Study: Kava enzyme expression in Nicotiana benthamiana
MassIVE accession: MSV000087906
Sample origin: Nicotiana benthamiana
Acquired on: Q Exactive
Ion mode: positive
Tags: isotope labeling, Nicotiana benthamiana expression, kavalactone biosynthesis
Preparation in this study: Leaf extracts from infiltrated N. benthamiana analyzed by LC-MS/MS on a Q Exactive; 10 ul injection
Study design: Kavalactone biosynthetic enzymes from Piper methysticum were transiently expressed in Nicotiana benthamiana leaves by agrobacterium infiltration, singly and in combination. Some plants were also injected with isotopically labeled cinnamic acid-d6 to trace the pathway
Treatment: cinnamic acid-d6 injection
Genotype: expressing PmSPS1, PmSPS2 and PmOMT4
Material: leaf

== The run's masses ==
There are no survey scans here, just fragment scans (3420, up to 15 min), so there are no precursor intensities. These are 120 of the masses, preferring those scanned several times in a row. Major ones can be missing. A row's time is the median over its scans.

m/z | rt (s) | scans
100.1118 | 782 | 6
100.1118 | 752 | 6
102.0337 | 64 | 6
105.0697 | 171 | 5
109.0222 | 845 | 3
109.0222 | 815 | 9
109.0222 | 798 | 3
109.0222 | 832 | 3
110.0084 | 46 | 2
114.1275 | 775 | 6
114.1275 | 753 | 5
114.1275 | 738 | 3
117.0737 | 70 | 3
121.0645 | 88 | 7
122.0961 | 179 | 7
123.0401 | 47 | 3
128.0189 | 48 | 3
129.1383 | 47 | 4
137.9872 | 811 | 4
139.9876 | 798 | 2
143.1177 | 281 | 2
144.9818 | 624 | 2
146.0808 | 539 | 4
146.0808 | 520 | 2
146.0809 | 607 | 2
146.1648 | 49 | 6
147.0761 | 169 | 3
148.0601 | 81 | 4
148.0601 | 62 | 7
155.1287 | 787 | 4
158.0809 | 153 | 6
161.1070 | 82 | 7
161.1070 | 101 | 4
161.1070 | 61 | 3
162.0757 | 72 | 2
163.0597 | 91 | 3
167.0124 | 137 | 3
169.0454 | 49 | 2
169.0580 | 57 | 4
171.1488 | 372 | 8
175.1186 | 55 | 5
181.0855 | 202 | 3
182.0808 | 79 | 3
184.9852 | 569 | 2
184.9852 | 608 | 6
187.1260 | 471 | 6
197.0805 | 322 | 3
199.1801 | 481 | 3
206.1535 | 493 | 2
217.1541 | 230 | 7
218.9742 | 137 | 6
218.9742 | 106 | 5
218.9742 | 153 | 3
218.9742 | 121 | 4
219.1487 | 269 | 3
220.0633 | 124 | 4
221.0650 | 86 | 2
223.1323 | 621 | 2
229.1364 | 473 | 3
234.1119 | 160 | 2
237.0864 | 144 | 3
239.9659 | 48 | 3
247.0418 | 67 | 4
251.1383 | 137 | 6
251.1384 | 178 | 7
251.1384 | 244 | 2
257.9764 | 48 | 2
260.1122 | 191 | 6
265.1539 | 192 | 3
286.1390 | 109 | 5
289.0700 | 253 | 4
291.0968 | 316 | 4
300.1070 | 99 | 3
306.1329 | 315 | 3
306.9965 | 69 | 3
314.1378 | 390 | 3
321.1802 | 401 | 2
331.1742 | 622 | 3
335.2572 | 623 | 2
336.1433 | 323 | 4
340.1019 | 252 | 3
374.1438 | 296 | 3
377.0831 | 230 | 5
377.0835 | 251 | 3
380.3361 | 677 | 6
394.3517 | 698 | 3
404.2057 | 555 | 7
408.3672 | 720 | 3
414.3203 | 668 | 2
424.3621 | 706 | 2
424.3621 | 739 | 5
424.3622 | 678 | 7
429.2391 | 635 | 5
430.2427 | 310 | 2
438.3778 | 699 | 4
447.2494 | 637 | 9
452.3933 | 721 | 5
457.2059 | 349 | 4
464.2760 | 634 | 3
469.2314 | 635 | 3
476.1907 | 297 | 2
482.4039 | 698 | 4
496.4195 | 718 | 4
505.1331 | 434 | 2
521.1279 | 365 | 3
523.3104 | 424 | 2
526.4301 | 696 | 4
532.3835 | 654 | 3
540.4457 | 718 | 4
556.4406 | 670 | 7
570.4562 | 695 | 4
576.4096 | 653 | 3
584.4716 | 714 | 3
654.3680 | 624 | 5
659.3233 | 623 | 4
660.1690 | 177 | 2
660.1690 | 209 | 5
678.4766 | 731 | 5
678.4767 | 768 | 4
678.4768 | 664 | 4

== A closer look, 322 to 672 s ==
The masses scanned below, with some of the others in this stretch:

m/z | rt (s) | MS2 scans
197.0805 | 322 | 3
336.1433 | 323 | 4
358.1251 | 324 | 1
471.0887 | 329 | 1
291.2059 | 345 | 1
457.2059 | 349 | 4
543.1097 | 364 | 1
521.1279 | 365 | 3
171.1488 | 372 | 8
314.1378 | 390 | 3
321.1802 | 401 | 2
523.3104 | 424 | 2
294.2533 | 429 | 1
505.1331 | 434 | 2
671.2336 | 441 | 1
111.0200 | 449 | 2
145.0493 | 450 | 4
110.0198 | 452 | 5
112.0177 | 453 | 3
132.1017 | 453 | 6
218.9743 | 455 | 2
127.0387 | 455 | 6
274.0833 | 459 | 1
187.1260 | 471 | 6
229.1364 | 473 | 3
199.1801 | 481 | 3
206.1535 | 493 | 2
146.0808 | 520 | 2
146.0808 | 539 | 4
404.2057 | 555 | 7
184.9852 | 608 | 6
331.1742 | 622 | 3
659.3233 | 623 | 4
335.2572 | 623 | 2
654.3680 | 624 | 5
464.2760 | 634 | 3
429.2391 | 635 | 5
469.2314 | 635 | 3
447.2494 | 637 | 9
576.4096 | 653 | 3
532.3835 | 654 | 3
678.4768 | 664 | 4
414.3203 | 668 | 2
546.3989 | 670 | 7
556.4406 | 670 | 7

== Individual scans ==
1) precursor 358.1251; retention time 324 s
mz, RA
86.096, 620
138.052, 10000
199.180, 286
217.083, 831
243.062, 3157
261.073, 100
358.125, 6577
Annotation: Tentative composition C17H21NNaO6+. Confidence 0.50.
Assigned peaks: 86.096 C5H12N+; 138.052 C5H9NNaO2+; 217.083 C11H14NaO3+; 243.062 C12H12NaO4+; 358.125 precursor

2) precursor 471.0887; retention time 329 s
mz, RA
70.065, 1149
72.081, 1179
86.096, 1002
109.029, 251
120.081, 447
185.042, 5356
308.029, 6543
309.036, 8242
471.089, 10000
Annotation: Neutral losses: C6H10O5 to 309.036. Fragments with one fitting formula: 120.081 C8H10N+, 86.096 C5H12N+, 72.081 C4H10N+, 70.065 C4H8N+. No formula scored well. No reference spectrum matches.

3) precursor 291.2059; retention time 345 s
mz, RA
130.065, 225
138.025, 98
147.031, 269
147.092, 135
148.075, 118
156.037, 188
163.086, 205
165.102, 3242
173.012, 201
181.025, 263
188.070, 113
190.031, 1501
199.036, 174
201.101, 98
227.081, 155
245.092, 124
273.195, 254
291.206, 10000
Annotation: C17H27N2O2+; most likely C17H26N2O2 as [M+H]+. No structure assigned. Confidence 0.88.
Assigned peaks: 130.065 C9H8N+; 147.092 C9H11N2+; 163.086 C9H11N2O+; 165.102 C9H13N2O+; 273.195 C17H25N2O+ (H2O lost); 291.206 precursor

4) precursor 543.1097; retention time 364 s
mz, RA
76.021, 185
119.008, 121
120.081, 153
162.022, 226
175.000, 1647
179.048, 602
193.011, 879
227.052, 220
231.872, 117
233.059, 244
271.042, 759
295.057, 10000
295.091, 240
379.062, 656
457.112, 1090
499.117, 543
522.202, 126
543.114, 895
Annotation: [M+Na]+ of C24H24O13; a weak lead is O=C(O)CC(=O)OCC1OC(Oc2cc(O)c3c(c2)OC(c2ccc(O)cc2)CC3=O)C(O)C(O)C1O or something close to it. Confidence 0.51. Likely class: Flavonoids.
Assigned peaks: 175.000 C7H4NaO4+; 179.048 C13H7O+; 193.011 C7H6NaO5+; 271.042 C9H12NaO8+; 295.057 C15H12NaO5+; 379.062 C15H16NaO10+; 457.112 C23H21O10+ (CH3NaO3 lost); 543.114 precursor
Possible structures for C24H24O13 [M+Na]+ (probability): O=C(O)CC(=O)OCC1OC(Oc2cc(O)c3c(c2)OC(c2ccc(O)cc2)CC3=O)C(O)C(O)C1O 38%; other 62%

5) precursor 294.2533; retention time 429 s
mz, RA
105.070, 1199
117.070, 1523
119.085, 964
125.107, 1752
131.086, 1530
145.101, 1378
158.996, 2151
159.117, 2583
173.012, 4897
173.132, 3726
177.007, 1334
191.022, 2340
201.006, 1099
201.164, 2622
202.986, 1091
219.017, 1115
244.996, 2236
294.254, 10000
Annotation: Fragments with one fitting formula: 125.107 C7H13N2+, 119.085 C9H11+, 105.070 C8H9+. No formula scored well. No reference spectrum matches.

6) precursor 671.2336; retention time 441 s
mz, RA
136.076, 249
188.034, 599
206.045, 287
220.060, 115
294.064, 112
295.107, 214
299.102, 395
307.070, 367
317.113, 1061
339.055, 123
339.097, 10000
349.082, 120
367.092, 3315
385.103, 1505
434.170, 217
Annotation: Tentative composition C35H35N4O10+. Confidence 0.70.
Assigned peaks: 188.034 C10H6NO3+; 317.113 C16H17N2O5+; 339.097 C18H15N2O5+; 367.092 C19H15N2O6+; 385.103 C19H17N2O7+

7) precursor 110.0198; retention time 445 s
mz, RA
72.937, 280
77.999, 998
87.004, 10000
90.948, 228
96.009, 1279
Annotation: Reads as inorganic or metal-containing ion. Confidence 0.92.

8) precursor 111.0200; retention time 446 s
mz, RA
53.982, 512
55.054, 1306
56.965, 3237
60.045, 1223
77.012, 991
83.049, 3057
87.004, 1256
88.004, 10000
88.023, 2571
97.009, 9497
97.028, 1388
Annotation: No formula scored well. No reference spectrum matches.

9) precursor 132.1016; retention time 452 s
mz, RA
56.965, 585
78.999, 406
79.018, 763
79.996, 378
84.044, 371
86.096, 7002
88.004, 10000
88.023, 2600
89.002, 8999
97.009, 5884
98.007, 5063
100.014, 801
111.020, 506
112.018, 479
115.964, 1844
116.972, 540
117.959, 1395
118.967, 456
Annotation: Ion formula C6H14NO2+; adduct and structure open. Some main peaks are unassigned, so the spectrum may be mixed.

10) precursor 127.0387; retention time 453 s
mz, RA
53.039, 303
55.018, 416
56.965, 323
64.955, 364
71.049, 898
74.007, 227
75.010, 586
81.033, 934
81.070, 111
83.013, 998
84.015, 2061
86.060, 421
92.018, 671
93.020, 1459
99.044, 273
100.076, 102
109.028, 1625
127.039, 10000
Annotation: Ion formula C6H7O3+; adduct and structure open.

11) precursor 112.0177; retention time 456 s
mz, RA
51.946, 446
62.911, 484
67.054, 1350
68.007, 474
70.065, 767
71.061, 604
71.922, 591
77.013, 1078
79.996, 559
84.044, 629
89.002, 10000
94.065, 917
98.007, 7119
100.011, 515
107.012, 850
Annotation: No formula scored well. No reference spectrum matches.

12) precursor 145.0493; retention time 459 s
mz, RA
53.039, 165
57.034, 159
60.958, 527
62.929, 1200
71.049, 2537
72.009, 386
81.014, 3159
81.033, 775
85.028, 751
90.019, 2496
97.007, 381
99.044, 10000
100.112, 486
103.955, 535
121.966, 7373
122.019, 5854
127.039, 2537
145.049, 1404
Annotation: Ion formula C6H9O4+; adduct and structure open. Some main peaks are unassigned, so the spectrum may be mixed.

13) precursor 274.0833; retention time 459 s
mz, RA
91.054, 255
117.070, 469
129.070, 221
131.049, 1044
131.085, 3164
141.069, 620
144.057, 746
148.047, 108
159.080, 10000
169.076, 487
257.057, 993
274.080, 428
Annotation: Tentative composition C11H17NO5P+. Confidence 0.63.
Assigned peaks: 117.070 C9H9+; 131.049 C9H7O+; 131.085 C10H11+; 141.069 C11H9+; 257.057 C11H14O5P+ (NH3 lost); 274.080 precursor

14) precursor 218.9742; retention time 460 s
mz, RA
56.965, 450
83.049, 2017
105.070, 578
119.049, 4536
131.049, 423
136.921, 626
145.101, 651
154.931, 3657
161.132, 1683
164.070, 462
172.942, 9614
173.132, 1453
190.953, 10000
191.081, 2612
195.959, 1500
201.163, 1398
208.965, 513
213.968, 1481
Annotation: Reads as inorganic or metal-containing ion. A better scan would help confirm this. Confidence 0.78.

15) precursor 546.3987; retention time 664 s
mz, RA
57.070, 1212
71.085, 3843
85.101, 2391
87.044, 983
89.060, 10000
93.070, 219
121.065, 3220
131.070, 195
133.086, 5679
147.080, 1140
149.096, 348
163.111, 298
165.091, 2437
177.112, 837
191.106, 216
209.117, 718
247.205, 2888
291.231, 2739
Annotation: [M+NH4]+ of C29H52O8; a weak lead is CCCCCCCCCc1ccc(OCCOCCOCCOCCOCCOCCOCCO)cc1 or something close to it. Confidence 0.52. Likely class: Benzene and substituted derivatives.
Assigned peaks: 57.070 C4H9+; 71.085 C5H11+; 85.101 C6H13+; 87.044 C4H7O2+; 121.065 C8H9O+; 147.080 C10H11O+; 165.091 C10H13O2+; 209.117 C12H17O3+; 247.205 C17H27O+; 291.231 C19H31O2+
Possible structures for C29H52O8 [M+NH4]+ (probability): CCCCCCCCCc1ccc(OCCOCCOCCOCCOCCOCCOCCO)cc1 11%; CCCCCCC(C)(C)c1ccc(OCCOCCOCCOCCOCCOCCOCCO)cc1 11%; other 78%

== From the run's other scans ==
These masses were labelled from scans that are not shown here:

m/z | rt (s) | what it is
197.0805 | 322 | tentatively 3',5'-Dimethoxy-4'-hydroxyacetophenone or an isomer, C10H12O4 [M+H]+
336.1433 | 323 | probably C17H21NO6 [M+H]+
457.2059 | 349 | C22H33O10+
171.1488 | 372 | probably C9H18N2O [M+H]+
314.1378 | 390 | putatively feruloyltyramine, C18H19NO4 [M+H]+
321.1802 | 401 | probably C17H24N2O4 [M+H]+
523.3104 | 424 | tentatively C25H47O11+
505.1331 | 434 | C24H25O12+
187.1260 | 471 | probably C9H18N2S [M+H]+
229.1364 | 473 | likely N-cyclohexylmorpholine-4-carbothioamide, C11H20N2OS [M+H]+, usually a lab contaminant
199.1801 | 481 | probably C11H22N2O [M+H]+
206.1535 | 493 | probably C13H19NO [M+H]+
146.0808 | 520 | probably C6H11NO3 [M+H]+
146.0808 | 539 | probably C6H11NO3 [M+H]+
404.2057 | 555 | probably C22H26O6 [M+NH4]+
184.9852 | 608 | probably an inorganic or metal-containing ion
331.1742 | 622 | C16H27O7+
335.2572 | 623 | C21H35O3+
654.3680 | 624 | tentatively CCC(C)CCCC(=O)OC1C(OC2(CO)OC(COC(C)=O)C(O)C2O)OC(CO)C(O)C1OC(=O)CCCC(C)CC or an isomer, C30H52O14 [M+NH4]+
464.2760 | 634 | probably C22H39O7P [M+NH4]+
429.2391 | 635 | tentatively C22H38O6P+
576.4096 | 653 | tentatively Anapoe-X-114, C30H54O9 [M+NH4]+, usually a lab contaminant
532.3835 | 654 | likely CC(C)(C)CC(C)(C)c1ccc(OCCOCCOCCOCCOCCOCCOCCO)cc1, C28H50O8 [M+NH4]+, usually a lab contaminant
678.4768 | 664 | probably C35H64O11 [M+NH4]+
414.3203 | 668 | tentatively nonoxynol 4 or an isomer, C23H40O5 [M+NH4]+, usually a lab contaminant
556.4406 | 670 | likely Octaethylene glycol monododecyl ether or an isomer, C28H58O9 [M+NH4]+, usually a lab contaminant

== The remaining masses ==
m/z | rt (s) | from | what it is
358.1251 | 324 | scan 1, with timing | probably [M+Na]+ of the molecule that gives 336.1433 (C17H21NO6)
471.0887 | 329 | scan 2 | unknown
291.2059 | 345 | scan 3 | probably C17H26N2O2 [M+H]+
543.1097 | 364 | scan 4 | tentatively O=C(O)CC(=O)OCC1OC(Oc2cc(O)c3c(c2)OC(c2ccc(O)cc2)CC3=O)C(O)C(O)C1O or an isomer, C24H24O13 [M+Na]+
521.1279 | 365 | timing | probably [M+H]+ of the molecule that gives 543.1097 (C24H24O13)
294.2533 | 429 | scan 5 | unknown
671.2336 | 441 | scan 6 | tentatively C35H35N4O10+
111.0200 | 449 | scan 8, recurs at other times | unknown (perhaps background, or a peak's tail)
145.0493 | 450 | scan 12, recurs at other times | probably C6H9O4+ (the spectrum may be mixed) (perhaps background, or a peak's tail)
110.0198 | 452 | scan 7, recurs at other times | probably an inorganic or metal-containing ion (perhaps background, or a peak's tail)
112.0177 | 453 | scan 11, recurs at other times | unknown (perhaps background, or a peak's tail)
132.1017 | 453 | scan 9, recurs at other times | probably C6H14NO2+ (the spectrum may be mixed) (perhaps background, or a peak's tail)
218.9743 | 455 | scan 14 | probably an inorganic or metal-containing ion
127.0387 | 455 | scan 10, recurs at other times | probably C6H7O3+ (perhaps background, or a peak's tail)
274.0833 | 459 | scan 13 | tentatively C11H17NO5P+
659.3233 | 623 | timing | probably [M+Na]+ of the molecule that gives 654.3680 (C30H52O14)
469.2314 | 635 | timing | probably [M+Na]+ of the molecule that gives 464.2760 (C22H39O7P)
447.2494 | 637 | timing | probably [M+H]+ of the molecule that gives 464.2760 (C22H39O7P)
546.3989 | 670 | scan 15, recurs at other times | tentatively CCCCCCCCCc1ccc(OCCOCCOCCOCCOCCOCCOCCO)cc1 or an isomer, C29H52O8 [M+NH4]+, usually a lab contaminant (perhaps background, or a peak's tail)

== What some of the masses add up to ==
- At 323 s, 2 masses probably come from one molecule, C17H21NO6: 336.1433 [M+H]+ and 358.1251 [M+Na]+.
- At 364 s, 2 masses probably come from one molecule, tentatively O=C(O)CC(=O)OCC1OC(Oc2cc(O)c3c(c2)OC(c2ccc(O)cc2)CC3=O)C(O)C(O)C1O or an isomer (C24H24O13): 543.1097 [M+Na]+ and 521.1279 [M+H]+.
- At 624 s, 2 masses probably come from one molecule, tentatively CCC(C)CCCC(=O)OC1C(OC2(CO)OC(COC(C)=O)C(O)C2O)OC(CO)C(O)C1OC(=O)CCCC(C)CC or an isomer (C30H52O14): 654.3680 [M+NH4]+ and 659.3233 [M+Na]+.
- At 634 s, 3 masses probably come from one molecule, C22H39O7P: 464.2760 [M+NH4]+, 447.2494 [M+H]+ and 469.2314 [M+Na]+.